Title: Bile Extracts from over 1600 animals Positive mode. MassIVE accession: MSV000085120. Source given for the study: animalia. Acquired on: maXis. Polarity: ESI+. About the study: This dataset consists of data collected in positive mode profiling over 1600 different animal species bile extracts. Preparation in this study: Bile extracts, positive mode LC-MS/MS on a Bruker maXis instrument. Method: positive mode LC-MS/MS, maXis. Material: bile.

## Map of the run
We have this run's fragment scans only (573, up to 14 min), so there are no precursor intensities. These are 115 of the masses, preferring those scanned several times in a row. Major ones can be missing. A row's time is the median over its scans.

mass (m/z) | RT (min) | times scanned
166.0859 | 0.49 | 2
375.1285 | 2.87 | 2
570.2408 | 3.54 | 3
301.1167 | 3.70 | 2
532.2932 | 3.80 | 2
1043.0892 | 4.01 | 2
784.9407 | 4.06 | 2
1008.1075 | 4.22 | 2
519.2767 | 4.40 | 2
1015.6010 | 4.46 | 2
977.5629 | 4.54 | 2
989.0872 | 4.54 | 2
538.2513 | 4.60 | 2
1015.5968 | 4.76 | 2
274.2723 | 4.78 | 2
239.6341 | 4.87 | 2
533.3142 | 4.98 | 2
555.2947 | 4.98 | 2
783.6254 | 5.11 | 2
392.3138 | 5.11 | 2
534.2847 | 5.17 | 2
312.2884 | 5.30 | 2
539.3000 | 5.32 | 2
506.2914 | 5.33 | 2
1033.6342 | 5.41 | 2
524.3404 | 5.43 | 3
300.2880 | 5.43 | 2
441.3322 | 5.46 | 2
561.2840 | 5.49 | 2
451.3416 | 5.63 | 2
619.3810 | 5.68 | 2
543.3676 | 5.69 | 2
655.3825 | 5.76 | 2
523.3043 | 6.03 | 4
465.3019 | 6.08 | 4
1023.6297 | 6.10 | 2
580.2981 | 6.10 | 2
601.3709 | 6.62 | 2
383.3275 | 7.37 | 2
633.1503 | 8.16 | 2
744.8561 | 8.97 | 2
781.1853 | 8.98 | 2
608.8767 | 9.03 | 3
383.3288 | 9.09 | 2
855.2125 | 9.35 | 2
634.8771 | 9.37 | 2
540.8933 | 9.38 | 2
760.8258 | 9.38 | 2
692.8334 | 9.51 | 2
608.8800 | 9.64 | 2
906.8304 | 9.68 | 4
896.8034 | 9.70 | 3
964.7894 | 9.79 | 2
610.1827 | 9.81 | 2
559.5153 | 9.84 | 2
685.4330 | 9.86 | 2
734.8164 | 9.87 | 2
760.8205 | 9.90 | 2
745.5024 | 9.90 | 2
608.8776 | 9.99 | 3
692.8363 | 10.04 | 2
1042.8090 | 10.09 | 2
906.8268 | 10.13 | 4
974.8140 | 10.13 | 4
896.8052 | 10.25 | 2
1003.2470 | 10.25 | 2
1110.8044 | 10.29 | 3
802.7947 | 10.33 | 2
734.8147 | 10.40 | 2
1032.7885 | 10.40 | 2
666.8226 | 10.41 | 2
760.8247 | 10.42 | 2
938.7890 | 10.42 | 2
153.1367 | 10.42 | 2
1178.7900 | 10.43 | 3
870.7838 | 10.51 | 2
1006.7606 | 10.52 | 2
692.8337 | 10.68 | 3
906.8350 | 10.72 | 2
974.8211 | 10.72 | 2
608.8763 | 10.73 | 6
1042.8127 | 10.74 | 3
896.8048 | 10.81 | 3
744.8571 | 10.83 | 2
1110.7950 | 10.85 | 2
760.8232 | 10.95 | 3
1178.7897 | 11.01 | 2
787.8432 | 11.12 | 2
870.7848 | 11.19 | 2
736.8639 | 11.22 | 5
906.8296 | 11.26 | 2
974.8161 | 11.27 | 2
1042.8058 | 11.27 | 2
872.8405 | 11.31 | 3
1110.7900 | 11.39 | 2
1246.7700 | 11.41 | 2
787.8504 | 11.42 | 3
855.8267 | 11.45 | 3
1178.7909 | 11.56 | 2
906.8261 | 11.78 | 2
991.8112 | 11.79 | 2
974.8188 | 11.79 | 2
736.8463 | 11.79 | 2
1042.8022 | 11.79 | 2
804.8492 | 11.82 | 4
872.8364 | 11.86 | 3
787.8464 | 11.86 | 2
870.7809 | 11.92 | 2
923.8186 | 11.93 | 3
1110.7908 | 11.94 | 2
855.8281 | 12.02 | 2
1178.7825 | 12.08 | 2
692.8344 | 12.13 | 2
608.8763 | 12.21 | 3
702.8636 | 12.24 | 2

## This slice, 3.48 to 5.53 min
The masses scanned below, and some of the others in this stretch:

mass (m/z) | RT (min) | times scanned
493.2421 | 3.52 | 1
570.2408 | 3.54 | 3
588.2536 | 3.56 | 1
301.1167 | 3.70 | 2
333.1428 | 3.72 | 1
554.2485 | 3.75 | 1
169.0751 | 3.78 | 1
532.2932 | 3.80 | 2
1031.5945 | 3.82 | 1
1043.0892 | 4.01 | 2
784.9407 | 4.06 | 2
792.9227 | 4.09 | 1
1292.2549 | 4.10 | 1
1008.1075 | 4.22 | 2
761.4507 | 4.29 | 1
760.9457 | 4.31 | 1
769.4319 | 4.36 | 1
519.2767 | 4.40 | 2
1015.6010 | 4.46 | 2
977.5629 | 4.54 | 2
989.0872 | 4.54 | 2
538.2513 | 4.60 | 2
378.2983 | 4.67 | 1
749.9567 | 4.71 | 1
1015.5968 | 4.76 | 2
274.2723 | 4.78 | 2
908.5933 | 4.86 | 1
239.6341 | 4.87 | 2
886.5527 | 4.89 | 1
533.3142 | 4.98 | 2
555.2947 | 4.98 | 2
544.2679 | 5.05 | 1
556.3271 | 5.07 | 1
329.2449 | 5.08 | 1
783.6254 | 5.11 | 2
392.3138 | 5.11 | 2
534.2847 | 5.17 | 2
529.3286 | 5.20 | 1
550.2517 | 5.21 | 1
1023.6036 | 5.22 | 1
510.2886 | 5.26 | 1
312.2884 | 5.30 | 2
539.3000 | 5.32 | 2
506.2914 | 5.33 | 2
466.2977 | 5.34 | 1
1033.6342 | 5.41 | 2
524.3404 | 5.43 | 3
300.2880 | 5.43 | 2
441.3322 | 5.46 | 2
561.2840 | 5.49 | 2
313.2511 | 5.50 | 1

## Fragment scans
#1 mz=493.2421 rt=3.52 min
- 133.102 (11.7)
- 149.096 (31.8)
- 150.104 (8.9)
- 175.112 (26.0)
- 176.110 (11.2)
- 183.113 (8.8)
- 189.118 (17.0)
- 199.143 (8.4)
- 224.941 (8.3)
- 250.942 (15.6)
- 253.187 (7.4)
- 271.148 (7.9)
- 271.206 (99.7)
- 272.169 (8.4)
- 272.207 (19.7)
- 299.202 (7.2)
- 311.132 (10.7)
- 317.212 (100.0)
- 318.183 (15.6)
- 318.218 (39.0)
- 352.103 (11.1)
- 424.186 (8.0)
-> Best ion formula, uncertain: C26H37O9+.
Peak formulas, by exact mass: 317.212 C20H29O3+; 311.132 C12H23O9+; 299.202 C20H27O2+; 271.206 C19H27O+; 271.148 C21H19+; 175.112 C12H15O+; 149.096 C10H13O+; 133.102 C10H13+

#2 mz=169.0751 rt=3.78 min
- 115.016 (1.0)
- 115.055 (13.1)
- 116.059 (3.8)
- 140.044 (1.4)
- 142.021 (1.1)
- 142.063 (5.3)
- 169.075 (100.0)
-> [M+H]+ of C11H8N2; best candidate, uncertain: Norharman, c1ccc2c(c1)[nH]c1cnccc12.
Peak formulas, by exact mass: 169.075 precursor; 142.063 C10H8N+; 115.055 C9H7+
Possible structures for C11H8N2 [M+H]+ (probability): Norharman, c1ccc2c(c1)[nH]c1cnccc12: 0.52; 5-Carboline, c1ccc2c(c1)[nH]c1ccncc12: 0.04; something else: 0.44

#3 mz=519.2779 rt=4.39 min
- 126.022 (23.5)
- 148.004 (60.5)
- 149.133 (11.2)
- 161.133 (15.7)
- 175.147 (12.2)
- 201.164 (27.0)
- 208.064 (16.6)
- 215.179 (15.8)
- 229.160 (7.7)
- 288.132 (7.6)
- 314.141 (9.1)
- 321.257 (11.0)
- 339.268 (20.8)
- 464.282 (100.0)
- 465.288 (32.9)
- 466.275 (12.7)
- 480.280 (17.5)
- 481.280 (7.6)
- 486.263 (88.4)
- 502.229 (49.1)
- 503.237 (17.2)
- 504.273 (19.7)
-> Best ion formula, uncertain: C27H44NaO6S+. This ion alone may not settle the call. Much of the strong signal is not assigned to this ion.

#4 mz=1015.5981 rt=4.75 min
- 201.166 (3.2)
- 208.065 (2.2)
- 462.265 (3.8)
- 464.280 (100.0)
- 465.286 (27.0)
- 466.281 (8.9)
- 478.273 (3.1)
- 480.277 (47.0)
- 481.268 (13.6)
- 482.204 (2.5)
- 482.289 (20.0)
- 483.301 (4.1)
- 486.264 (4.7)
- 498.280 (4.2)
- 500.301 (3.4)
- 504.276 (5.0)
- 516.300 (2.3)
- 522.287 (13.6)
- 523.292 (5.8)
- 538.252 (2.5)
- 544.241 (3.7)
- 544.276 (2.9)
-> Best ion formula, uncertain: C54H88NaO16+. This ion alone may not settle the call.

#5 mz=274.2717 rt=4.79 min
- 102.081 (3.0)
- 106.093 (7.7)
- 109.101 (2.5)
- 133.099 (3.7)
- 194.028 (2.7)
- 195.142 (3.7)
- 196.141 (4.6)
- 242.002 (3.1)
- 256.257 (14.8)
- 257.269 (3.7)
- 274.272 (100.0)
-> Best ion formula, uncertain: C16H36NO2+. A better scan would help confirm this.

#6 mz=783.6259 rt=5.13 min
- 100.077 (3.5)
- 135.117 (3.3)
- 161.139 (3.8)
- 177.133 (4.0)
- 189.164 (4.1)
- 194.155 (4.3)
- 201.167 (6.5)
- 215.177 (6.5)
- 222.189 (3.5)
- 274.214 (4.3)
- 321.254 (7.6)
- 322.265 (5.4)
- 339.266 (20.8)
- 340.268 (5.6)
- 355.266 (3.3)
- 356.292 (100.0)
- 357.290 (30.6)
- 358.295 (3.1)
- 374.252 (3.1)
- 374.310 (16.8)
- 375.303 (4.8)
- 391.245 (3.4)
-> Composition C48H83N2O6+; not identified further. Likely class: Steroids and steroid derivatives.
Peak formulas, by exact mass: 357.290 C23H37N2O+; 356.292 C24H38NO+; 274.214 C18H28NO+; 194.155 C12H20NO+; 189.164 C14H21+
Possible structures for C24H41NO3 [2M+H]+ (probability): CC(CCC(N)=O)C1CCC2C3C(O)CC4CC(O)CCC4(C)C3CCC12C: 0.21; CC(CCC(N)=O)C1CCC2C3CC(O)C4CC(O)CCC4(C)C3CCC12C (in silico): 0.16; something else: 0.63

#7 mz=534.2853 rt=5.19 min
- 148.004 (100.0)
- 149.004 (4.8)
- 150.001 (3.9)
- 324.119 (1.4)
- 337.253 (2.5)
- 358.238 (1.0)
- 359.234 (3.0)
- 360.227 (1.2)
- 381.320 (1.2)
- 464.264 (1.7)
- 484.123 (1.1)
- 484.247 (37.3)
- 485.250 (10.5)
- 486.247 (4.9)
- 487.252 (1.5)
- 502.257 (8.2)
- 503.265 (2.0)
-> Best ion formula, uncertain: C27H45NNaO6S+. A better scan would help confirm this.
Peak formulas, by exact mass: 502.257 C26H41NNaO5S+

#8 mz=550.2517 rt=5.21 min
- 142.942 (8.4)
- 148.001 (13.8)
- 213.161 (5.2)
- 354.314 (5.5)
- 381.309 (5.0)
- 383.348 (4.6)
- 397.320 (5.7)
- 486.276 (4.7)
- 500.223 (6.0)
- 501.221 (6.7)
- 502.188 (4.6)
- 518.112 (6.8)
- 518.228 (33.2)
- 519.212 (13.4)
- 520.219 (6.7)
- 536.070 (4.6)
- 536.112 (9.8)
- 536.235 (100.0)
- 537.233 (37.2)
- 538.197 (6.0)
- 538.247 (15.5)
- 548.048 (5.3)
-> Neutral losses: CH5N to 519.212, CH4O to 518.228.

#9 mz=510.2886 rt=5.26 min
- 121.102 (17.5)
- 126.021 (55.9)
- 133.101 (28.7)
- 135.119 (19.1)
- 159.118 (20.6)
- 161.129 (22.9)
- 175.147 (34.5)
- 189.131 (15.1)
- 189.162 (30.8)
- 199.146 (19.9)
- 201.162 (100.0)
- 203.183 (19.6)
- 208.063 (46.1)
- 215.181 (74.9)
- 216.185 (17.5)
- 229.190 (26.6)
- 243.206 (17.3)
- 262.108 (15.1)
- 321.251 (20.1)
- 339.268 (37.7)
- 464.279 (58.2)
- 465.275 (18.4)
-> Best ion formula, uncertain: C27H44NO6S+.
Peak formulas, by exact mass: 464.279 C26H42NO4S+; 208.063 C7H14NO4S+; 203.183 C12H27S+; 201.162 C15H21+; 199.146 C15H19+; 189.162 C14H21+; 189.131 C10H21OS+; 175.147 C13H19+; 133.101 C10H13+; 126.021 C2H8NO3S+; 121.102 C9H13+
Possible structures for C27H45NO7S [M+H-H2O]+ (probability): CC(CCC(=O)NCCS(=O)(=O)O)C1CCC2C3C(O)CC4CC(OC=O)CCC4(C)C3CCC12C (in silico): 0.14; something else: 0.86

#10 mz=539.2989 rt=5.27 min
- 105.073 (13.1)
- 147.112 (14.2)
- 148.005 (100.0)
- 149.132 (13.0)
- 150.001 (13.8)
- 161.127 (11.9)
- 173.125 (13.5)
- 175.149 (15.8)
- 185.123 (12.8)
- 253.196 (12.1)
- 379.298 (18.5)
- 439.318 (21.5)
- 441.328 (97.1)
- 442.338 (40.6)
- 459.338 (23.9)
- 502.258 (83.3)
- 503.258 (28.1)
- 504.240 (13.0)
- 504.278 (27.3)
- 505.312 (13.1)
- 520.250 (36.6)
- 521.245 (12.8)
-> Best ion formula, uncertain: C27H48NaO7S+. A better scan would help confirm this.

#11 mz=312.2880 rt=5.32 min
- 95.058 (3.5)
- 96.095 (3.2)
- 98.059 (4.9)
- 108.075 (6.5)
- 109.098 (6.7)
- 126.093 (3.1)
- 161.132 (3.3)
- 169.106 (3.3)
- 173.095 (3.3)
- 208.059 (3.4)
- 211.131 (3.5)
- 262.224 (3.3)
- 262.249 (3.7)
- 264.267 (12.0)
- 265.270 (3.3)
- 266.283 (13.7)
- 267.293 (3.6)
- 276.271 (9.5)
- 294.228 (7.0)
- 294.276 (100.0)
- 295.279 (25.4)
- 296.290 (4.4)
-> Composition C19H38NO2+; not identified further.
Peak formulas, by exact mass: 294.276 C19H36NO+; 276.271 C19H34N+; 266.283 C18H36N+; 264.267 C18H34N+; 98.059 C5H8NO+

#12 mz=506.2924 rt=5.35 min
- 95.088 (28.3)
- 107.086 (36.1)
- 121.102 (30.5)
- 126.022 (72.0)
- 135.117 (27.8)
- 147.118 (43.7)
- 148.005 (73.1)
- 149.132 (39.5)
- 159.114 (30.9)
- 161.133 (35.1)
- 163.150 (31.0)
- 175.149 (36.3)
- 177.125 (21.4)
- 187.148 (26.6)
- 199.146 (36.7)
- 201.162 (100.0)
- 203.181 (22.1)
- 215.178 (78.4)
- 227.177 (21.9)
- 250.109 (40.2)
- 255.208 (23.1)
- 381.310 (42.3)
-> [M+Na]+ of C26H45NO5S; probably Taurolithocholic acid, CC(CCC(=O)NCCS(=O)(=O)O)C1CCC2C3CCC4CC(O)CCC4(C)C3CCC12C or a near isomer. A better scan would help confirm this.
Peak formulas, by exact mass: 381.310 C25H42NaO+; 177.125 C10H18NaO+; 175.149 C13H19+; 163.150 C12H19+; 161.133 C12H17+; 149.132 C11H17+; 147.118 C11H15+; 135.117 C10H15+; 126.022 C2H8NO3S+; 121.102 C9H13+; 107.086 C8H11+
Possible structures for C26H45NO5S [M+Na]+ (probability): Taurolithocholic acid, CC(CCC(=O)NCCS(=O)(=O)O)C1CCC2C3CCC4CC(O)CCC4(C)C3CCC12C: 0.17; CC(CCC(=O)NCCS(=O)(=O)O)C1CCC2C3C(O)CC4CCCCC4(C)C3CCC12C: 0.06; CC(CCC(=O)NCCS(=O)(=O)O)C1CCC2C3CCC4CC(O)CCC4(C)C3CC(C)C12: 0.04; CCOS(=O)(=O)NC(=O)CCC(C)C1CCC2C3CCC4CC(O)CCC4(C)C3CCC12C: 0.03; something else: 0.70

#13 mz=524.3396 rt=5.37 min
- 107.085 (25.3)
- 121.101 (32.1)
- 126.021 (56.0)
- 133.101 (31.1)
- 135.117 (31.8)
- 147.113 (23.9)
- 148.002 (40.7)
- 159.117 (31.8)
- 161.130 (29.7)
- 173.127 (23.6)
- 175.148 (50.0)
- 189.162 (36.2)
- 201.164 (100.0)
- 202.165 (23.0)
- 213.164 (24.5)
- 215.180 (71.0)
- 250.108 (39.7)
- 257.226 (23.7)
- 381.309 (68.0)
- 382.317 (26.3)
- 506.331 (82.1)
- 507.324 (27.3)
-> [M+H-H2O]+ of C29H51NO6S; a weak lead is 3alpha,7alpha-dihydroxy-5beta-cholestan-26-oyl taurine, CC(CCCC(C)C1CCC2C3C(O)CC4CC(O)CCC4(C)C3CCC12C)C(=O)NCCS(=O)(=O)O or something close to it.
Peak formulas, by exact mass: 506.331 C29H48NO4S+; 382.317 C23H44NOS+; 257.226 C19H29+; 213.164 C16H21+; 201.164 C15H21+; 189.162 C14H21+; 175.148 C13H19+; 159.117 C12H15+; 135.117 C10H15+; 133.101 C10H13+; 126.021 C2H8NO3S+; 121.101 C9H13+; 107.085 C8H11+
Possible structures for C29H51NO6S [M+H-H2O]+ (probability): 3alpha,7alpha-dihydroxy-5beta-cholestan-26-oyl taurine, CC(CCCC(C)C1CCC2C3C(O)CC4CC(O)CCC4(C)C3CCC12C)C(=O)NCCS(=O)(=O)O: 0.41; something else: 0.59

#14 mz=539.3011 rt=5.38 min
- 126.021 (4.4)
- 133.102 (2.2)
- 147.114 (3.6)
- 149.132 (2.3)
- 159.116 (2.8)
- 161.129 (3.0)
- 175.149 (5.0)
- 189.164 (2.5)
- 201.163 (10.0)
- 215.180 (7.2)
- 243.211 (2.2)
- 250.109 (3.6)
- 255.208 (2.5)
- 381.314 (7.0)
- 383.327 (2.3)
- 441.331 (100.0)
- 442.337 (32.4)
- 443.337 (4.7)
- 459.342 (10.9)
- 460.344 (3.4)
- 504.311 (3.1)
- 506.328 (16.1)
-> Ion C27H48NaO7S+, likely [M+Na]+ of C27H48O7S; structure open. Likely class: Steroids and steroid derivatives.
Peak formulas, by exact mass: 459.342 C27H48NaO4+; 441.331 C27H46NaO3+; 175.149 C13H19+

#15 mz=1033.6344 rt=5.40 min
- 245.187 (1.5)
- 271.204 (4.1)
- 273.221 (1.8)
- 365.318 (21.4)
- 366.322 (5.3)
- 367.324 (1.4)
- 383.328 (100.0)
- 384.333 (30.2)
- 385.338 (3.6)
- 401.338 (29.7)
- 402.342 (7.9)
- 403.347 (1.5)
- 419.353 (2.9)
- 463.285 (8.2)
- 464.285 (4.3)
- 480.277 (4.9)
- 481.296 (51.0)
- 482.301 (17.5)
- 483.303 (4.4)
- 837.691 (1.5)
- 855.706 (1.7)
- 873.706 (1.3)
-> Best ion formula, uncertain: C54H97O14S2+.
Peak formulas, by exact mass: 401.338 C27H45O2+; 383.328 C27H43O+; 365.318 C27H41+; 271.204 C19H27O+

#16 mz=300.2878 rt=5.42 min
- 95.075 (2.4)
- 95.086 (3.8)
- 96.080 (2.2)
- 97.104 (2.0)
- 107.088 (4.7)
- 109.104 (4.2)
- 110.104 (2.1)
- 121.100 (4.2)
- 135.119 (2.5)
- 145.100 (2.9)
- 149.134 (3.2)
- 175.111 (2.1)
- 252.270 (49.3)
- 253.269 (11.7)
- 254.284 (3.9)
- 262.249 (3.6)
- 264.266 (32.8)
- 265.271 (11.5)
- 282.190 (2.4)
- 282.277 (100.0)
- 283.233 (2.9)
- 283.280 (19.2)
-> Ion C18H38NO2+, likely [M+H]+ of C18H37NO2; structure open. A better scan would help confirm this.
Peak formulas, by exact mass: 282.277 C18H36NO+; 264.266 C18H34N+; 252.270 C17H34N+; 121.100 C9H13+

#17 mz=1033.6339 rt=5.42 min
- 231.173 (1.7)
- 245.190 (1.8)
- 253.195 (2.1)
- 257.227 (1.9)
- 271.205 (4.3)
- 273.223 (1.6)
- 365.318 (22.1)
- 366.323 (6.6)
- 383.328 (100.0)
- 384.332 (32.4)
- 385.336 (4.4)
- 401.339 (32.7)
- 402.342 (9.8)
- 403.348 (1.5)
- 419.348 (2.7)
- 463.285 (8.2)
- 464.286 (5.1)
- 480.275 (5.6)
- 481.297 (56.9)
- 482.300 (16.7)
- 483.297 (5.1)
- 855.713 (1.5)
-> Best ion formula, uncertain: C54H97O14S2+.
Peak formulas, by exact mass: 401.339 C27H45O2+; 383.328 C27H43O+; 365.318 C27H41+; 271.205 C19H27O+

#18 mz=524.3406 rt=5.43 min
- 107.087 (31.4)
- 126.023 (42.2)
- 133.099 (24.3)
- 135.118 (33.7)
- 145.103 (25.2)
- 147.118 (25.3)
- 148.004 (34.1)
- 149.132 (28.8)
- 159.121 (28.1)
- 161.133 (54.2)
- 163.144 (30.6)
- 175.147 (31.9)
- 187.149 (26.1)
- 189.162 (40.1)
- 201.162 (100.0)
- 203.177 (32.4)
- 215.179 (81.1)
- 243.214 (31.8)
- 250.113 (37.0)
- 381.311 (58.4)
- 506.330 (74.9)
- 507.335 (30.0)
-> [M+H-H2O]+ of C29H51NO6S; a weak lead is 3alpha,7alpha-dihydroxy-5beta-cholestan-26-oyl taurine, CC(CCCC(C)C1CCC2C3C(O)CC4CC(O)CCC4(C)C3CCC12C)C(=O)NCCS(=O)(=O)O or something close to it.
Peak formulas, by exact mass: 506.330 C29H48NO4S+; 381.311 C27H41O+; 250.113 C10H20NO4S+; 243.214 C15H31S+; 215.179 C16H23+; 203.177 C15H23+; 201.162 C15H21+; 189.162 C14H21+; 187.149 C14H19+; 175.147 C13H19+; 161.133 C12H17+; 159.121 C9H19S+; 149.132 C11H17+; 147.118 C11H15+; 135.118 C10H15+; 133.099 C10H13+; 126.023 C2H8NO3S+; 107.087 C8H11+
Possible structures for C29H51NO6S [M+H-H2O]+ (probability): 3alpha,7alpha-dihydroxy-5beta-cholestan-26-oyl taurine, CC(CCCC(C)C1CCC2C3C(O)CC4CC(O)CCC4(C)C3CCC12C)C(=O)NCCS(=O)(=O)O: 0.41; something else: 0.59

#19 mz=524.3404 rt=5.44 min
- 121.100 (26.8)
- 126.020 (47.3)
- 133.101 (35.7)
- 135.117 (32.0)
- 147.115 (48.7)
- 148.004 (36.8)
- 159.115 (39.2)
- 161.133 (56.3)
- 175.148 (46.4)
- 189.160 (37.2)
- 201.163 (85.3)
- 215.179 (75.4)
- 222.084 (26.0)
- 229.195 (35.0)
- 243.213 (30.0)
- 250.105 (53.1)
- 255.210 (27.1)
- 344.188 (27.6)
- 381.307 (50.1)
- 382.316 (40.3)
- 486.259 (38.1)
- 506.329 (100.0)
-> [M+H-H2O]+ of C29H51NO6S; a weak lead is 3alpha,7alpha-dihydroxy-5beta-cholestan-26-oyl taurine, CC(CCCC(C)C1CCC2C3C(O)CC4CC(O)CCC4(C)C3CCC12C)C(=O)NCCS(=O)(=O)O or something close to it.
Peak formulas, by exact mass: 506.329 C29H48NO4S+; 382.316 C23H44NOS+; 344.188 C17H30NO4S+; 255.210 C19H27+; 250.105 C13H16NO4+; 229.195 C17H25+; 215.179 C16H23+; 201.163 C15H21+; 175.148 C13H19+; 161.133 C12H17+; 159.115 C12H15+; 147.115 C11H15+; 135.117 C10H15+; 133.101 C10H13+; 126.020 C2H8NO3S+; 121.100 C9H13+
Possible structures for C29H51NO6S [M+H-H2O]+ (probability): 3alpha,7alpha-dihydroxy-5beta-cholestan-26-oyl taurine, CC(CCCC(C)C1CCC2C3C(O)CC4CC(O)CCC4(C)C3CCC12C)C(=O)NCCS(=O)(=O)O: 0.41; something else: 0.59

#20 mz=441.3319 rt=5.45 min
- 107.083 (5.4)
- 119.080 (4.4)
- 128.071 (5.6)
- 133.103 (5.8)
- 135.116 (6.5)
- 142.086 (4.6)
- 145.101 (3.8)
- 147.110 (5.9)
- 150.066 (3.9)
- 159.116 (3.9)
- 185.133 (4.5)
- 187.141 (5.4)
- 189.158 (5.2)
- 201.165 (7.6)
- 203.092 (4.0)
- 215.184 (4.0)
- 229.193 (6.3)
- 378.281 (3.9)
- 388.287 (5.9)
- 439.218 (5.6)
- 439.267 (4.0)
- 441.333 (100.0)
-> Best ion formula, uncertain: C27H46NaO3+. This ion alone may not settle the call.

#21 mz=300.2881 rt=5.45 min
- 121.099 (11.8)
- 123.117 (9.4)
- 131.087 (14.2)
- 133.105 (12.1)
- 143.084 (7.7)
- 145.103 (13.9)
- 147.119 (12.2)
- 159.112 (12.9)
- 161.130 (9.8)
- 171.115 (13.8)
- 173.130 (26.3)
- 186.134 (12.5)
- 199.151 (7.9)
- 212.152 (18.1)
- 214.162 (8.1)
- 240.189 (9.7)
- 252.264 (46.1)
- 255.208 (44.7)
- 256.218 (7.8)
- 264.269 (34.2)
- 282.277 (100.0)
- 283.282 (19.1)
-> Composition C18H38NO2+; not identified further. Much of the strong signal is not assigned to this ion.

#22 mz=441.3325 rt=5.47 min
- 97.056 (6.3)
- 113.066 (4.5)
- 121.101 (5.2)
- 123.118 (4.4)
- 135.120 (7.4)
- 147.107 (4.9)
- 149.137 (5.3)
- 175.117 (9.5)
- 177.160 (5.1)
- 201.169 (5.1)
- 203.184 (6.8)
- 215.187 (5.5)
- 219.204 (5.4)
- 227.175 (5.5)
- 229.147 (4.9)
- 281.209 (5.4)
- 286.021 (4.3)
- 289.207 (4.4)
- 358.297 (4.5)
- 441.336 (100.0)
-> Best ion formula, uncertain: C27H46NaO3+. A better scan would help confirm this.

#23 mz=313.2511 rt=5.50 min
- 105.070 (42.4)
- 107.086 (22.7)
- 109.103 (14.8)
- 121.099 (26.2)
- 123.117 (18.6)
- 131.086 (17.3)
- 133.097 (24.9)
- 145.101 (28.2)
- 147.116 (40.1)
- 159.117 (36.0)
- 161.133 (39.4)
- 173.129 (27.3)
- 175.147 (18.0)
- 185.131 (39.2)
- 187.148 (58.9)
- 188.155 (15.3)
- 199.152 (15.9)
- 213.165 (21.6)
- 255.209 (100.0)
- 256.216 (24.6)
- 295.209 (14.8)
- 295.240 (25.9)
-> Tentative formulas, best first: C22H33O+ 0.78; C17H33N2O3+ 0.18. Under C22H33O+: assigned ions: 295.240 C22H31+, 255.209 C19H27+, 213.165 C16H21+, 187.148 C14H19+, 185.131 C14H17+, 175.147 C13H19+, 161.133 C12H17+, 159.117 C12H15+, 147.116 C11H15+, 145.101 C11H13+, 131.086 C10H11+, 123.117 C9H15+, 121.099 C9H13+, 107.086 C8H11+, 105.070 C8H9+. Neutral losses: H2O to 295.240.

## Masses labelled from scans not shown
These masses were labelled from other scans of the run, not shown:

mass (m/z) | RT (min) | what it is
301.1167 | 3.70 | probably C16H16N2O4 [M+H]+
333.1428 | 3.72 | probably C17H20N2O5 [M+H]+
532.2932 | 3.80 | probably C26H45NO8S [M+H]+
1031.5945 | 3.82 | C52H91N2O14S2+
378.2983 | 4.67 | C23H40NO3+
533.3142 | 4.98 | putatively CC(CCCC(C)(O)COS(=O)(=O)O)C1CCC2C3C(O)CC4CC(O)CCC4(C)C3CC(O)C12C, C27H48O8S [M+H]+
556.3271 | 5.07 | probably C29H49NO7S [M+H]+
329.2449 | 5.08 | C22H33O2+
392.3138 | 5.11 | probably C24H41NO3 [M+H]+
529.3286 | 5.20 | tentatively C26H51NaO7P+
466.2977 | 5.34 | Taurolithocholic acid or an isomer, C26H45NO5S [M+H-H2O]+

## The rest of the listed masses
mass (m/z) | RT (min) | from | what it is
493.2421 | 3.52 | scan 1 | tentatively C26H37O9+
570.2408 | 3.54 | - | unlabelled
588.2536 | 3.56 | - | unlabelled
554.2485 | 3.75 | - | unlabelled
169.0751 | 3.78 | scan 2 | tentatively Norharman, C11H8N2 [M+H]+
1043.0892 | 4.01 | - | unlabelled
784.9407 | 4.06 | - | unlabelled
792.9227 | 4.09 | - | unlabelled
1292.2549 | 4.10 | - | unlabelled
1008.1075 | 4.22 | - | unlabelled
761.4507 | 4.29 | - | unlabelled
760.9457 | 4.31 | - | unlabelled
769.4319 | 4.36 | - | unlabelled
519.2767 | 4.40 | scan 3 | tentatively C27H44NaO6S+ (the spectrum may be mixed)
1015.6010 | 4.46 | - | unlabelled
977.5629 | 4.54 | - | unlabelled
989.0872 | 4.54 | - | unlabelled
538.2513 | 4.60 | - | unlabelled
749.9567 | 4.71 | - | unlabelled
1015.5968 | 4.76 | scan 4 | tentatively C54H88NaO16+
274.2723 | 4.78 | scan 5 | tentatively C16H36NO2+
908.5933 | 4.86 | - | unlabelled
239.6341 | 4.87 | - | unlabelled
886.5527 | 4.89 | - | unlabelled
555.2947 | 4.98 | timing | probably [M+Na]+ of the molecule that gives 533.3142 (C27H48O8S)
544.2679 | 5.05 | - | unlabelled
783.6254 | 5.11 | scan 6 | C48H83N2O6+
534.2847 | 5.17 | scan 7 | tentatively C27H45NNaO6S+
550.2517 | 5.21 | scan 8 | unlabelled
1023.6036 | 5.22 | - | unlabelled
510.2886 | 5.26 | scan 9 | tentatively C27H44NO6S+
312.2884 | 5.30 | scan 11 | C19H38NO2+
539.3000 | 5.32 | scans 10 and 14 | probably C27H48O7S [M+Na]+
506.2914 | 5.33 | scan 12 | likely Taurolithocholic acid or an isomer, C26H45NO5S [M+Na]+
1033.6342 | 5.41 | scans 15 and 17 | tentatively C54H97O14S2+
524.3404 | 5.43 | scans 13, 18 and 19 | tentatively 3alpha,7alpha-dihydroxy-5beta-cholestan-26-oyl taurine or an isomer, C29H51NO6S [M+H-H2O]+
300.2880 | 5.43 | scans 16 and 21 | probably C18H37NO2 [M+H]+
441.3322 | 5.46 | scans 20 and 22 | tentatively C27H46NaO3+
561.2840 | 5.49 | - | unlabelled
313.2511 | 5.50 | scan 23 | unlabelled

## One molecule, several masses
- At 4.98 min, 2 masses probably come from one molecule, putatively CC(CCCC(C)(O)COS(=O)(=O)O)C1CCC2C3C(O)CC4CC(O)CCC4(C)C3CC(O)C12C (C27H48O8S): 533.3142 [M+H]+ and 555.2947 [M+Na]+.